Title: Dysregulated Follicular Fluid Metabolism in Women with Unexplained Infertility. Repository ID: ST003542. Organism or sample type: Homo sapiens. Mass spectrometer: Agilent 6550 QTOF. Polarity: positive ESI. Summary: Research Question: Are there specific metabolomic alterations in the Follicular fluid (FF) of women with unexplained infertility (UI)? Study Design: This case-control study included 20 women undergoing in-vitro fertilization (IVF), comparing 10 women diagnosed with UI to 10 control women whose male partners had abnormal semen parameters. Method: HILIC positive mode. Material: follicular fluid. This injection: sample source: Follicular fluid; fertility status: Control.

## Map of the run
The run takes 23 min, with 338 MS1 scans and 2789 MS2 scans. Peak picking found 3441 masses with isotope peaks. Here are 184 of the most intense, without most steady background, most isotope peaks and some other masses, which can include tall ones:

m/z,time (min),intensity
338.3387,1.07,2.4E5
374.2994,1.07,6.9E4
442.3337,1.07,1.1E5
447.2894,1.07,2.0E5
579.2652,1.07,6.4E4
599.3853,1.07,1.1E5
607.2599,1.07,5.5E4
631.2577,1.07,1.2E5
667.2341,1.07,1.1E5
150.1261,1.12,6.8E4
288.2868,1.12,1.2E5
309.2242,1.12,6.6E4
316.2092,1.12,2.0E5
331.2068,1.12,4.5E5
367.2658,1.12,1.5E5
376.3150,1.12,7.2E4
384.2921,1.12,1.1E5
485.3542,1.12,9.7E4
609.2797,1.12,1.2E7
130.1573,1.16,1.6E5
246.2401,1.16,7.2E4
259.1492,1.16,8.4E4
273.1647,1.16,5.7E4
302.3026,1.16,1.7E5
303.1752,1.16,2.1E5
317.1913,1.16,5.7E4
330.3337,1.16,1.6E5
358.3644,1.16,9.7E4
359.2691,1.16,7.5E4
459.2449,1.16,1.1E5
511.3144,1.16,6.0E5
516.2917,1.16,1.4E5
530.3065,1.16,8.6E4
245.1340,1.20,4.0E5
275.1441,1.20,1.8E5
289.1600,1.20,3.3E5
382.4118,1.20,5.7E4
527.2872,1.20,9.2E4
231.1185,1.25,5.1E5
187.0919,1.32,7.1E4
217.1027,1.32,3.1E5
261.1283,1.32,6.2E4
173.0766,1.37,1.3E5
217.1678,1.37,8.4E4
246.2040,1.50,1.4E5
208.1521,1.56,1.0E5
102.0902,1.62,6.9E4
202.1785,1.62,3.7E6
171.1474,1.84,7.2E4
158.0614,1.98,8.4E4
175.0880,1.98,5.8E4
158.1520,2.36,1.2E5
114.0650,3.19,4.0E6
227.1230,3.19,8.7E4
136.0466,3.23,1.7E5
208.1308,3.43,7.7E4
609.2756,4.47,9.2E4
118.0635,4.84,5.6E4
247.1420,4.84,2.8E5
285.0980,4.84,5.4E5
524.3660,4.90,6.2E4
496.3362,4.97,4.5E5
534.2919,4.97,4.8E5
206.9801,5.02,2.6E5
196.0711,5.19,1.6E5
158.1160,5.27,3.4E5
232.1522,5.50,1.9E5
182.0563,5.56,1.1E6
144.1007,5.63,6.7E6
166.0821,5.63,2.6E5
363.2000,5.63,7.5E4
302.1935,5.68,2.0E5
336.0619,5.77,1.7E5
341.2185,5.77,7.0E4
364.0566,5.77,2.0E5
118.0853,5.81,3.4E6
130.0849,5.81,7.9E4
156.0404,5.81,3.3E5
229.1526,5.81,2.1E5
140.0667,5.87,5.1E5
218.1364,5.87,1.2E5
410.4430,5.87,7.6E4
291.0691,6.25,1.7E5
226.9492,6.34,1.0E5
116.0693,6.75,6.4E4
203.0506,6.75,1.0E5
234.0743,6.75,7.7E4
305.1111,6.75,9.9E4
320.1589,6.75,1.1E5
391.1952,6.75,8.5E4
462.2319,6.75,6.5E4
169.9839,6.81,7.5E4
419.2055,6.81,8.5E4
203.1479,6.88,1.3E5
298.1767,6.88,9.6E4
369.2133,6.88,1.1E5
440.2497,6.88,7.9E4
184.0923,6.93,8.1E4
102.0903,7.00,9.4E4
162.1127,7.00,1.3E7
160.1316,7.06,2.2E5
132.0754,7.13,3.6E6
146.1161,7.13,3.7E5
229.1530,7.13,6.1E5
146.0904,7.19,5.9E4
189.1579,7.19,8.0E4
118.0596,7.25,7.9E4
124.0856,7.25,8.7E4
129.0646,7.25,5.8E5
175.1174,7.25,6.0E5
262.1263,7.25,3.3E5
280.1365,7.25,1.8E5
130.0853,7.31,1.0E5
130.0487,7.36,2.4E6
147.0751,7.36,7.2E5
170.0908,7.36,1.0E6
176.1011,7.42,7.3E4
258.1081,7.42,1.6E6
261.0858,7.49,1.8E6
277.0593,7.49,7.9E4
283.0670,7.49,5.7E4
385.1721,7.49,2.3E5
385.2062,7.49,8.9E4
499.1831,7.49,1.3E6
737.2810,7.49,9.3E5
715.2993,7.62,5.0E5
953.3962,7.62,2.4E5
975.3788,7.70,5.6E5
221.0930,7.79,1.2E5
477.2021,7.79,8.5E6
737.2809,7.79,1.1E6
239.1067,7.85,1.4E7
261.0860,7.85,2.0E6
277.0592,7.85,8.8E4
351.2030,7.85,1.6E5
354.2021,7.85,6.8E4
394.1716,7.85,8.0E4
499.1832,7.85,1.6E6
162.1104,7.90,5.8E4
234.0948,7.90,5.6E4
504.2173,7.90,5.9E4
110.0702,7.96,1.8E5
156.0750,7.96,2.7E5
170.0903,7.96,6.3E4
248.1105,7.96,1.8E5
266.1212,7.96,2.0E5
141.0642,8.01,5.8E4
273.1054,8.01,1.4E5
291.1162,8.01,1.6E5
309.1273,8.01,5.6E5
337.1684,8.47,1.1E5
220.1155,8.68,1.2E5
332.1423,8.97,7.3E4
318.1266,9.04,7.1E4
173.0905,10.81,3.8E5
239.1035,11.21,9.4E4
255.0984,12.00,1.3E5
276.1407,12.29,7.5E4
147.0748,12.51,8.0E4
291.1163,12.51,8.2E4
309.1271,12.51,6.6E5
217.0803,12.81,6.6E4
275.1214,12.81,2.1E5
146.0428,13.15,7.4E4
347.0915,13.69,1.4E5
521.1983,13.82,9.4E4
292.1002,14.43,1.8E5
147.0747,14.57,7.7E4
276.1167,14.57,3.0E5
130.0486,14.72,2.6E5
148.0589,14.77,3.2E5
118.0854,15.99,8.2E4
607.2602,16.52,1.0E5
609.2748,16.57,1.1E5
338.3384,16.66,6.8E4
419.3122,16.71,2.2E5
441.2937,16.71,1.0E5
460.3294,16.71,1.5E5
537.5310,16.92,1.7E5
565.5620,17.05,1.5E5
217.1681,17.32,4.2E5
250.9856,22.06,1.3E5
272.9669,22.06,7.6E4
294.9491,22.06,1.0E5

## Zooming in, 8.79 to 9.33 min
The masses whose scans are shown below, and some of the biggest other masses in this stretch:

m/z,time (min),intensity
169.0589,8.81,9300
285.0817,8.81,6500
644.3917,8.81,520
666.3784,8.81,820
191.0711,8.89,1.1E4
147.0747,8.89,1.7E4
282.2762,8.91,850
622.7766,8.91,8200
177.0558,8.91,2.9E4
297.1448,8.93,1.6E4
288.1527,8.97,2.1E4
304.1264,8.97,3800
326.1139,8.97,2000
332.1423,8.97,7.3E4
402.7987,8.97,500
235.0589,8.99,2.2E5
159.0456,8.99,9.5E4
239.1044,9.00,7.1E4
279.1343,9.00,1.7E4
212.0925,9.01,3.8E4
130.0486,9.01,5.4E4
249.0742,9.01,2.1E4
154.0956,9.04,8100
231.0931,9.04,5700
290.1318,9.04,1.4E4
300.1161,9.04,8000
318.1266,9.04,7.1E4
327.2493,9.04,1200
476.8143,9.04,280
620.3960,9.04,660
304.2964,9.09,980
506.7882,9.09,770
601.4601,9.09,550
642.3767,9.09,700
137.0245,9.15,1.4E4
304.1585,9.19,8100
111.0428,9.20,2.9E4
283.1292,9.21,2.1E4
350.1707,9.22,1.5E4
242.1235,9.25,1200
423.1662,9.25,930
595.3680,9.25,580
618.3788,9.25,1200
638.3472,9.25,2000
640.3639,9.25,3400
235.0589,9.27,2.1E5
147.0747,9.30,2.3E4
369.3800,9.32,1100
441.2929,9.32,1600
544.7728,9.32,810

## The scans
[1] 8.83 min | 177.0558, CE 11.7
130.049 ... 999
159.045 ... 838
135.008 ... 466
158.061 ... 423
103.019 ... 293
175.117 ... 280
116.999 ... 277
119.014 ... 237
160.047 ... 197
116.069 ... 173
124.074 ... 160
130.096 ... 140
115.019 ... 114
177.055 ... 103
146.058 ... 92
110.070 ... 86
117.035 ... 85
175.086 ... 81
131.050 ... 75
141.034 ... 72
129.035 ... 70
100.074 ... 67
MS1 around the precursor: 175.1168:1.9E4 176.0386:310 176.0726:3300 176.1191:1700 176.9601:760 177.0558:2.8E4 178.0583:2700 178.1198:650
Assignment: Probably not a sample metabolite as such: iron adduct ion, FeC6H17O2+. Estimated probability 0.85.

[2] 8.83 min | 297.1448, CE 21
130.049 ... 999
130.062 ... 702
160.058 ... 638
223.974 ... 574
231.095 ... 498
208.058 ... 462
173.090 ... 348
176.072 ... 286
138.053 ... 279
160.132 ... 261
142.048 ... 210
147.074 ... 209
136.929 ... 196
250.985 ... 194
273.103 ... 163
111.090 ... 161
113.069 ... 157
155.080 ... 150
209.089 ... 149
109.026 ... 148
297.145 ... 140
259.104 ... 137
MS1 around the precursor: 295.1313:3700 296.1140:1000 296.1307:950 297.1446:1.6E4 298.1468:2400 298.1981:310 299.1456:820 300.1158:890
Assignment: Low-mass fragments fit 147.074 C5H11N2O3+, 130.049 C5H8NO3+, 113.069 C5H9N2O+, 111.090 C6H11N2+. Ranked ion formulas (unconfirmed): C11H25N2O5S+, score 0.14. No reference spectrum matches.

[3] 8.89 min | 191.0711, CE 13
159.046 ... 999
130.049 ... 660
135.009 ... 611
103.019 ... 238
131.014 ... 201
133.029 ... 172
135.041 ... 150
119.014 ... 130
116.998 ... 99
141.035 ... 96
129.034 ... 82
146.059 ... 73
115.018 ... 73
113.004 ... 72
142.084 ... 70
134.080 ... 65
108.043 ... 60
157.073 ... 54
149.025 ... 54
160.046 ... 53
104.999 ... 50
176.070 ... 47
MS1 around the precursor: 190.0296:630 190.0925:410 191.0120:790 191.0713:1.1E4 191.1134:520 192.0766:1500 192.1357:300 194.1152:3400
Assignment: Probably not a sample metabolite as such: iron adduct ion, FeC7H19O2+. Estimated probability 0.67.

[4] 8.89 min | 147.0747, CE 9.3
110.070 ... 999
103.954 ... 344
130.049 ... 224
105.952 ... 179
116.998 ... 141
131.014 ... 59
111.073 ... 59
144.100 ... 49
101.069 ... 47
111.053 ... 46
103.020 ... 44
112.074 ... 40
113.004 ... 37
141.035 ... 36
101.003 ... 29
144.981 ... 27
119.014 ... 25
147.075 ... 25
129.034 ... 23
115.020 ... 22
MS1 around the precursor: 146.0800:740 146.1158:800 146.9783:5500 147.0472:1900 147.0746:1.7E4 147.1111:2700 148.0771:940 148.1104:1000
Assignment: Best ion formula, uncertain: C5H11N2O3+. The call may need more than this one scan.

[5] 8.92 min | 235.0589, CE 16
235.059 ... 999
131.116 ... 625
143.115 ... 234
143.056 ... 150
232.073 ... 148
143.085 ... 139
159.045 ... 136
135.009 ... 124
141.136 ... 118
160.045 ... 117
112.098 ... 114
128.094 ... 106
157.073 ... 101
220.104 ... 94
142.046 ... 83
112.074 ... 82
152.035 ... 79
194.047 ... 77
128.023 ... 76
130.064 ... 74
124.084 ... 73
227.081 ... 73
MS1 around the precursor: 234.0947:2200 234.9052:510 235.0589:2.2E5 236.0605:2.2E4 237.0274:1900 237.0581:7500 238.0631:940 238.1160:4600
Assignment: Low-mass fragments fit 130.064 C9H8N+. Formula: undetermined. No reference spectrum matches.

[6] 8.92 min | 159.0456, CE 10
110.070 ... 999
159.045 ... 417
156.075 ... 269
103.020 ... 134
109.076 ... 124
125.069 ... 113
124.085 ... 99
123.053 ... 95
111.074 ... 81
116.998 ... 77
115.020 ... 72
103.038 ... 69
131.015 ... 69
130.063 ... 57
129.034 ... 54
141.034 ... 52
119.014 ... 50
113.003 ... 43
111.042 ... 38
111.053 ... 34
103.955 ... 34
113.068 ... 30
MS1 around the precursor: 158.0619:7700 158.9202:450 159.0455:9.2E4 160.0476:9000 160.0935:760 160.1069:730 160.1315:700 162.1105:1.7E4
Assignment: Low-mass fragments fit 110.070 C5H8N3+. Possible markers: 110.070 (histidine immonium). Formula: undetermined. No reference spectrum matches.

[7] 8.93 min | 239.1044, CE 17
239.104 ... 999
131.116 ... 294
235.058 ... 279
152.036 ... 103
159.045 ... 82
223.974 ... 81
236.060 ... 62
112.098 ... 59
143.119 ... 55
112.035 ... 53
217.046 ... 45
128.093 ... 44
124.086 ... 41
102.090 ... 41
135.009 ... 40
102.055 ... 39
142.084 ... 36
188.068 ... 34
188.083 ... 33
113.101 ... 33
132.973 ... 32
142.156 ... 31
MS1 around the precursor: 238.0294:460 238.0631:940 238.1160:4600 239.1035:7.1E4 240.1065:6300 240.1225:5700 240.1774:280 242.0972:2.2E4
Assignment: Likely 4-(2-Hydroxyethyl)-1-piperazineethanesulfonic acid, O=S(=O)(O)CCN1CCN(CCO)CC1 or a close isomer (C8H18N2O4S, [M+H]+).

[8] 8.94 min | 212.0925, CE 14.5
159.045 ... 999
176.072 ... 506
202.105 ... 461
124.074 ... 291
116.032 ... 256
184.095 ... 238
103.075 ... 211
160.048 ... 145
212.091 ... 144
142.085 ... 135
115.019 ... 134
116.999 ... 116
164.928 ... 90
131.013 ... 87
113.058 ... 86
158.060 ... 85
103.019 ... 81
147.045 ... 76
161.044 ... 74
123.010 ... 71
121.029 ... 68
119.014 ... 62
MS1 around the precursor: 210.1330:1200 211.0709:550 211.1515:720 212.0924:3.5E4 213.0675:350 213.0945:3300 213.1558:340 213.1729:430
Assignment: Neutral losses: 2 H2O to 176.072. Low-mass fragments fit 103.075 C5H11O2+. Formula: undetermined. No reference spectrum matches.

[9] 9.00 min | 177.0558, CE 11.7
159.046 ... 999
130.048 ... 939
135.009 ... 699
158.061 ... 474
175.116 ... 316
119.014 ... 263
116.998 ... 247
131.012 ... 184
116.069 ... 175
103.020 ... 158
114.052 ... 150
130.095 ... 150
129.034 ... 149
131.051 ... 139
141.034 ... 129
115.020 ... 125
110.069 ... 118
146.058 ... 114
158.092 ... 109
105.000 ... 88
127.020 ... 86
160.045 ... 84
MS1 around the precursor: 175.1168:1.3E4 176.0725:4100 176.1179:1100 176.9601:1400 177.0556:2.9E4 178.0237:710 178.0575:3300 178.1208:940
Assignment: Probably not a sample metabolite as such: iron adduct ion, FeC6H17O2+. Estimated probability 0.85.

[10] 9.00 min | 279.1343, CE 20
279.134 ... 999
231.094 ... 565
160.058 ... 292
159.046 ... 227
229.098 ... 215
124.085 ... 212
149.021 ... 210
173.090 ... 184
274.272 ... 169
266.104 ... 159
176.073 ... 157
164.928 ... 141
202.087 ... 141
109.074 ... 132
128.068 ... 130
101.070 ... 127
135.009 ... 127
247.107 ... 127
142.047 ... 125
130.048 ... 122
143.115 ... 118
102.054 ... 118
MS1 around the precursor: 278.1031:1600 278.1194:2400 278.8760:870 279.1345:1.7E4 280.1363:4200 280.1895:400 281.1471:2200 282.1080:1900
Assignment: Neutral losses: CH4O to 247.107. Low-mass fragments fit 173.090 C7H13N2O3+, 130.048 C5H8NO3+, 124.085 C6H10N3+, 109.074 C6H9N2+, 102.054 C4H8NO2+, 101.070 C4H9N2O+. Formula: undetermined. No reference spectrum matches.

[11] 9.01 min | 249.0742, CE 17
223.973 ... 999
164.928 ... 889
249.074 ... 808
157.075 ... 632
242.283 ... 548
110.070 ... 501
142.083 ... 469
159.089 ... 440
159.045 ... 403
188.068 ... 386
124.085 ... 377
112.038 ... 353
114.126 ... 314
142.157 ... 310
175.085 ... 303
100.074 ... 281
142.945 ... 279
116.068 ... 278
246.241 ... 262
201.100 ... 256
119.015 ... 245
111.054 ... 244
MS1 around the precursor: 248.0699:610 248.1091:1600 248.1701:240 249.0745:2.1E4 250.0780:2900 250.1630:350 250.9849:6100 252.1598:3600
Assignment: Low-mass fragments fit 157.075 C10H9N2+, 112.038 C5H6NO2+, 111.054 C5H7N2O+, 110.070 C5H8N3+. Possible markers: 110.070 (histidine immonium). Formula: undetermined. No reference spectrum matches.

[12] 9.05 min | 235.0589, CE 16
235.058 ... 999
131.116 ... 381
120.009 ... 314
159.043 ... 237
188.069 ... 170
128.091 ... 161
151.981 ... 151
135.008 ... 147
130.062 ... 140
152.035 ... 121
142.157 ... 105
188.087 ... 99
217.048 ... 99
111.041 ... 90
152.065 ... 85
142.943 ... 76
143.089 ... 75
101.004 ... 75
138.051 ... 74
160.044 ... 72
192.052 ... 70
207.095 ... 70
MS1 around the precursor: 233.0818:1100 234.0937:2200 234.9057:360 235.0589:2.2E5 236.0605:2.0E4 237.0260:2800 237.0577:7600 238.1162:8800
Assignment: Neutral losses: H2O to 217.048, HNCO to 192.052. Formula: undetermined. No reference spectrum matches.

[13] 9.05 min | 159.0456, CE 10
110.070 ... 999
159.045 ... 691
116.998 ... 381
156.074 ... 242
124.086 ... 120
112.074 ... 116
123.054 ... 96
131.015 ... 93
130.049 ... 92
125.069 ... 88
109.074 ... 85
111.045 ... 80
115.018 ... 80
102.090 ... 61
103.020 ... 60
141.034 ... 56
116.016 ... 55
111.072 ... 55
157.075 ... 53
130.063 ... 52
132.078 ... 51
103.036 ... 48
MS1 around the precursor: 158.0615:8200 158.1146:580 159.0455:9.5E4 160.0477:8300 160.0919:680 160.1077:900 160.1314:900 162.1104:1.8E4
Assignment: Neutral losses: C3H6 to 116.998. Low-mass fragments fit 110.070 C5H8N3+. Possible markers: 110.070 (histidine immonium). Formula: undetermined. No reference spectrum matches.

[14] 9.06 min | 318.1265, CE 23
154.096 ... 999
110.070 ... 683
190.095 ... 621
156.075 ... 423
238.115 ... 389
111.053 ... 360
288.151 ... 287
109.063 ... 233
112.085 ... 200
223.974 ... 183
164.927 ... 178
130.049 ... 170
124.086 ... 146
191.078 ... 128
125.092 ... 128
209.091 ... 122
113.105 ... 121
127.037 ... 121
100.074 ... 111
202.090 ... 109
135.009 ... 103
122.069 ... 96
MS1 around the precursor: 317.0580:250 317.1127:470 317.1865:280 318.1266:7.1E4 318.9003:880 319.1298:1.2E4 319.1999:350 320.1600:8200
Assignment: Best ion formula, uncertain: C12H20N3O7+. Estimated probability 0.54.
Fragment ions: 100.074: C5H10NO+; 109.063: C5H7N3+•; 110.070: C5H8N3+; 124.086: C6H10N3+ (C6H10O7 lost); 127.037: C4H5N3O2+•; 130.049: C5H8NO3+ (C7H12N2O4 lost); 154.096: C7H12N3O+ (C5H8O6 lost); 156.075: C6H10N3O2+ (C6H10O5 lost); 209.091: C10H13N2O3+ (C2H7NO4 lost)
Ranked candidates for C12H19N3O7 [M+H]+: O=C(O)C(Cc1cnc[nH]1)NC1OC(CO)C(O)C(O)C1O: 17%; N-(1-Deoxy-1-fructosyl)histidine, O=C(O)C(Cc1c[nH]cn1)NCC1(O)OC(CO)C(O)C1O: 17%; other: 66%

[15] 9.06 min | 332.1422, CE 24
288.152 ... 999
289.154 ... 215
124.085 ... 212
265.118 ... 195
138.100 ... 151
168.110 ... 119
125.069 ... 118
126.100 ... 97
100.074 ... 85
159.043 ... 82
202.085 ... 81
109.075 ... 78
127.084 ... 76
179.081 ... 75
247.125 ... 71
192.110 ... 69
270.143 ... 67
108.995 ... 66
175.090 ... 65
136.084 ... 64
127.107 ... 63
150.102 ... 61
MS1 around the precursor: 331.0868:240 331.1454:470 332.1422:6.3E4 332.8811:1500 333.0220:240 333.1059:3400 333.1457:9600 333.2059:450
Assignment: Neutral losses: CO2 to 288.152. Low-mass fragments fit 138.100 C7H12N3+, 124.085 C6H10N3+, 109.075 C6H9N2+. Formula: undetermined. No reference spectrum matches.

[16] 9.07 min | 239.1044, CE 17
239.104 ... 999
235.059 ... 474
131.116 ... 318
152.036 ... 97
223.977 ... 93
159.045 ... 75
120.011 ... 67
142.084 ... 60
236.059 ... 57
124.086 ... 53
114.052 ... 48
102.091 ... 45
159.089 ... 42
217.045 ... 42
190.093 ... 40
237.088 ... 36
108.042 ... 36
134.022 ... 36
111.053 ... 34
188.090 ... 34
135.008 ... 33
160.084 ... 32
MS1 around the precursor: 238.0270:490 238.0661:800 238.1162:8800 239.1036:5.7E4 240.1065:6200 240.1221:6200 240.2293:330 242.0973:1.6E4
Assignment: The ion is C8H19N2O4S+. This scan alone may not settle the call.

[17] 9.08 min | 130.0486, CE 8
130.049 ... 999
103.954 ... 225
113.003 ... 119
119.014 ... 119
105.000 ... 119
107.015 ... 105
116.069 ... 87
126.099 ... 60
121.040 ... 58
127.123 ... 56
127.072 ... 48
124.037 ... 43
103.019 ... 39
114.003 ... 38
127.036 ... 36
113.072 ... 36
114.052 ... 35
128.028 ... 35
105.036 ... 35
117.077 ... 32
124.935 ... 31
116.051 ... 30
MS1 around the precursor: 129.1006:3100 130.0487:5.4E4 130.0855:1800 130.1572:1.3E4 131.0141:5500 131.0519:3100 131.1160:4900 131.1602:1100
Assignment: Best ion formula, uncertain: C5H8NO3+.

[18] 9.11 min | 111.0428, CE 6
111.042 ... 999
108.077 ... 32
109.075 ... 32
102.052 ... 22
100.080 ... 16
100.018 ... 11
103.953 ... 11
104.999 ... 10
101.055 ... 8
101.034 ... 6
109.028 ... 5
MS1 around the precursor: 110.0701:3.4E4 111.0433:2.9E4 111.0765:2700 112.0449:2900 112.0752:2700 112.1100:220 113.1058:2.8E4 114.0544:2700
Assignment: Low-mass fragments fit 109.028 C6H5O2+. Formula: undetermined. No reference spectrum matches.

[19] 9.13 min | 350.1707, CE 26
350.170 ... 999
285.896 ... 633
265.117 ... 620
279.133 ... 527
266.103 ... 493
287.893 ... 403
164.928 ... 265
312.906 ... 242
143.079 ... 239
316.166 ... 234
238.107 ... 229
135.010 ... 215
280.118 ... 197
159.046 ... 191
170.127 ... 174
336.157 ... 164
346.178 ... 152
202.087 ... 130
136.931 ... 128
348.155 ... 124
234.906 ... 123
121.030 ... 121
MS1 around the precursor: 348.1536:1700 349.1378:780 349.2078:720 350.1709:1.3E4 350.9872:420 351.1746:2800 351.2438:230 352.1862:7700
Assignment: Low-mass fragments fit 143.079 C6H11N2O2+. Formula: undetermined. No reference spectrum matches.

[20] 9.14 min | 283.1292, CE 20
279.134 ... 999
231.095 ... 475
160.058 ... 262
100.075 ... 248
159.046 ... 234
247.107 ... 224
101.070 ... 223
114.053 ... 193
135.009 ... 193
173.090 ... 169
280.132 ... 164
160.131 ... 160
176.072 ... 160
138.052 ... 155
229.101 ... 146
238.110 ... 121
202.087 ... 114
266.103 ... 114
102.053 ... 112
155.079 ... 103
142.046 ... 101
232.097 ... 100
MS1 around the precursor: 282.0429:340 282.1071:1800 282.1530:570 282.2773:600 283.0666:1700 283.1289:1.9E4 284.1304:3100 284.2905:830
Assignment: Best ion formula, uncertain: C10H23N2O5S+. This scan alone may not settle the call.

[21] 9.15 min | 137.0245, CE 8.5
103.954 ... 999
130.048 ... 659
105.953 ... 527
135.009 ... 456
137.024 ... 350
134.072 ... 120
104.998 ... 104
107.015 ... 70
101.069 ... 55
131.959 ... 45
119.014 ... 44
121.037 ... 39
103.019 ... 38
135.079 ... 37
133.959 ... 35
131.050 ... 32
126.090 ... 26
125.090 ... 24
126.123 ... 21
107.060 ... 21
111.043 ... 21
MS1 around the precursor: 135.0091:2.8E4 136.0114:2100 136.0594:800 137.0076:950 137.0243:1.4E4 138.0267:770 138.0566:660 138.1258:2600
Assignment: Neutral losses: CH4O to 104.998. Formula: undetermined. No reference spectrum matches.

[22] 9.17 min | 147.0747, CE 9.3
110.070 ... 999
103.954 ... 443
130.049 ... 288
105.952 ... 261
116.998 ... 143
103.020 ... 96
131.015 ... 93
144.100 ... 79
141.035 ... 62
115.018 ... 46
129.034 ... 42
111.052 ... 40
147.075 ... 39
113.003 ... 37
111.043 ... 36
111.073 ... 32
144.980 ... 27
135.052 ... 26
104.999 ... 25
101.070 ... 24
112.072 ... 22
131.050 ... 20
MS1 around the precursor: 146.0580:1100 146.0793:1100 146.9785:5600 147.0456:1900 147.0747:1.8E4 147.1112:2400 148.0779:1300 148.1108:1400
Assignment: Best ion formula, uncertain: C5H11N2O3+. The call may need more than this one scan. Some main peaks are unassigned, so the spectrum may be mixed.

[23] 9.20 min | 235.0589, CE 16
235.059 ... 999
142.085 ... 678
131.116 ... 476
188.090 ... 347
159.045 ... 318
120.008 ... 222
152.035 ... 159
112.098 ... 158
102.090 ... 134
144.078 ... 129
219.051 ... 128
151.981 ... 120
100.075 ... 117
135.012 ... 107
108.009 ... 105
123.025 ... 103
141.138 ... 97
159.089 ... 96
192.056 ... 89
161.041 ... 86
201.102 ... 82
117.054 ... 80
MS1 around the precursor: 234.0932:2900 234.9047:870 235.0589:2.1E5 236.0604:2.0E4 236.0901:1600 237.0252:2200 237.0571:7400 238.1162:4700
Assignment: Low-mass fragments fit 159.089 C10H11N2+, 117.054 C5H9O3+. Formula: undetermined. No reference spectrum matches.

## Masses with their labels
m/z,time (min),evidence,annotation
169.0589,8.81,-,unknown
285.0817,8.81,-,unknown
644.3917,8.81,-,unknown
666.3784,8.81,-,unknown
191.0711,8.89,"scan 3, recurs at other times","probably an iron adduct ion (perhaps background, or a peak's tail)"
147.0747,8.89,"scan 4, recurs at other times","tentatively C5H11N2O3+ (perhaps background, or a peak's tail)"
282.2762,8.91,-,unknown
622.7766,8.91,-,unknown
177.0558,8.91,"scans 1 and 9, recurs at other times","probably an iron adduct ion (perhaps background, or a peak's tail)"
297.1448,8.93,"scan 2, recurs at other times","unknown (perhaps background, or a peak's tail)"
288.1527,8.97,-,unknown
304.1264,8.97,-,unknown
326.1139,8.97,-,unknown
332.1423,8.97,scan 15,unknown
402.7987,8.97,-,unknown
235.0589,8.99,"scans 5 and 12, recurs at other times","unknown (perhaps background, or a peak's tail)"
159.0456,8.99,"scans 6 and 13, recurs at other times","unknown (perhaps background, or a peak's tail)"
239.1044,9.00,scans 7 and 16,"likely 4-(2-Hydroxyethyl)-1-piperazineethanesulfonic acid or an isomer, C8H18N2O4S [M+H]+, usually a lab contaminant"
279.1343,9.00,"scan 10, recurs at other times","unknown (perhaps background, or a peak's tail)"
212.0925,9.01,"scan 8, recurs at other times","unknown (perhaps background, or a peak's tail)"
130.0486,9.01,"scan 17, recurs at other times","tentatively C5H8NO3+ (perhaps background, or a peak's tail)"
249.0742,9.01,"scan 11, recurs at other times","unknown (perhaps background, or a peak's tail)"
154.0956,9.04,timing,probably an in-source fragment of the molecule that gives 318.1266 (tentatively C12H20N3O7+)
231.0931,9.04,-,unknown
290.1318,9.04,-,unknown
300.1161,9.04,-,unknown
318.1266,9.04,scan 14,tentatively C12H20N3O7+
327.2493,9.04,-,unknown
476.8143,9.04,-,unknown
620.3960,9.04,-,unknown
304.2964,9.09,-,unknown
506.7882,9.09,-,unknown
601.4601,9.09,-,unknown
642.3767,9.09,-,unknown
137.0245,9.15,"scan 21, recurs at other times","unknown (perhaps background, or a peak's tail)"
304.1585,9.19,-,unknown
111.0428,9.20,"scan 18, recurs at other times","unknown (perhaps background, or a peak's tail)"
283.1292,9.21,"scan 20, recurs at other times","tentatively C10H23N2O5S+ (perhaps background, or a peak's tail)"
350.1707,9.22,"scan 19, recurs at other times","unknown (perhaps background, or a peak's tail)"
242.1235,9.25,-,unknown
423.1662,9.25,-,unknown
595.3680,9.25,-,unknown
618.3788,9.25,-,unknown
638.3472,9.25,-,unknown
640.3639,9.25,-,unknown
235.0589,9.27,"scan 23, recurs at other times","unknown (perhaps background, or a peak's tail)"
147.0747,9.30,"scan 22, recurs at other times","tentatively C5H11N2O3+ (the spectrum may be mixed) (perhaps background, or a peak's tail)"
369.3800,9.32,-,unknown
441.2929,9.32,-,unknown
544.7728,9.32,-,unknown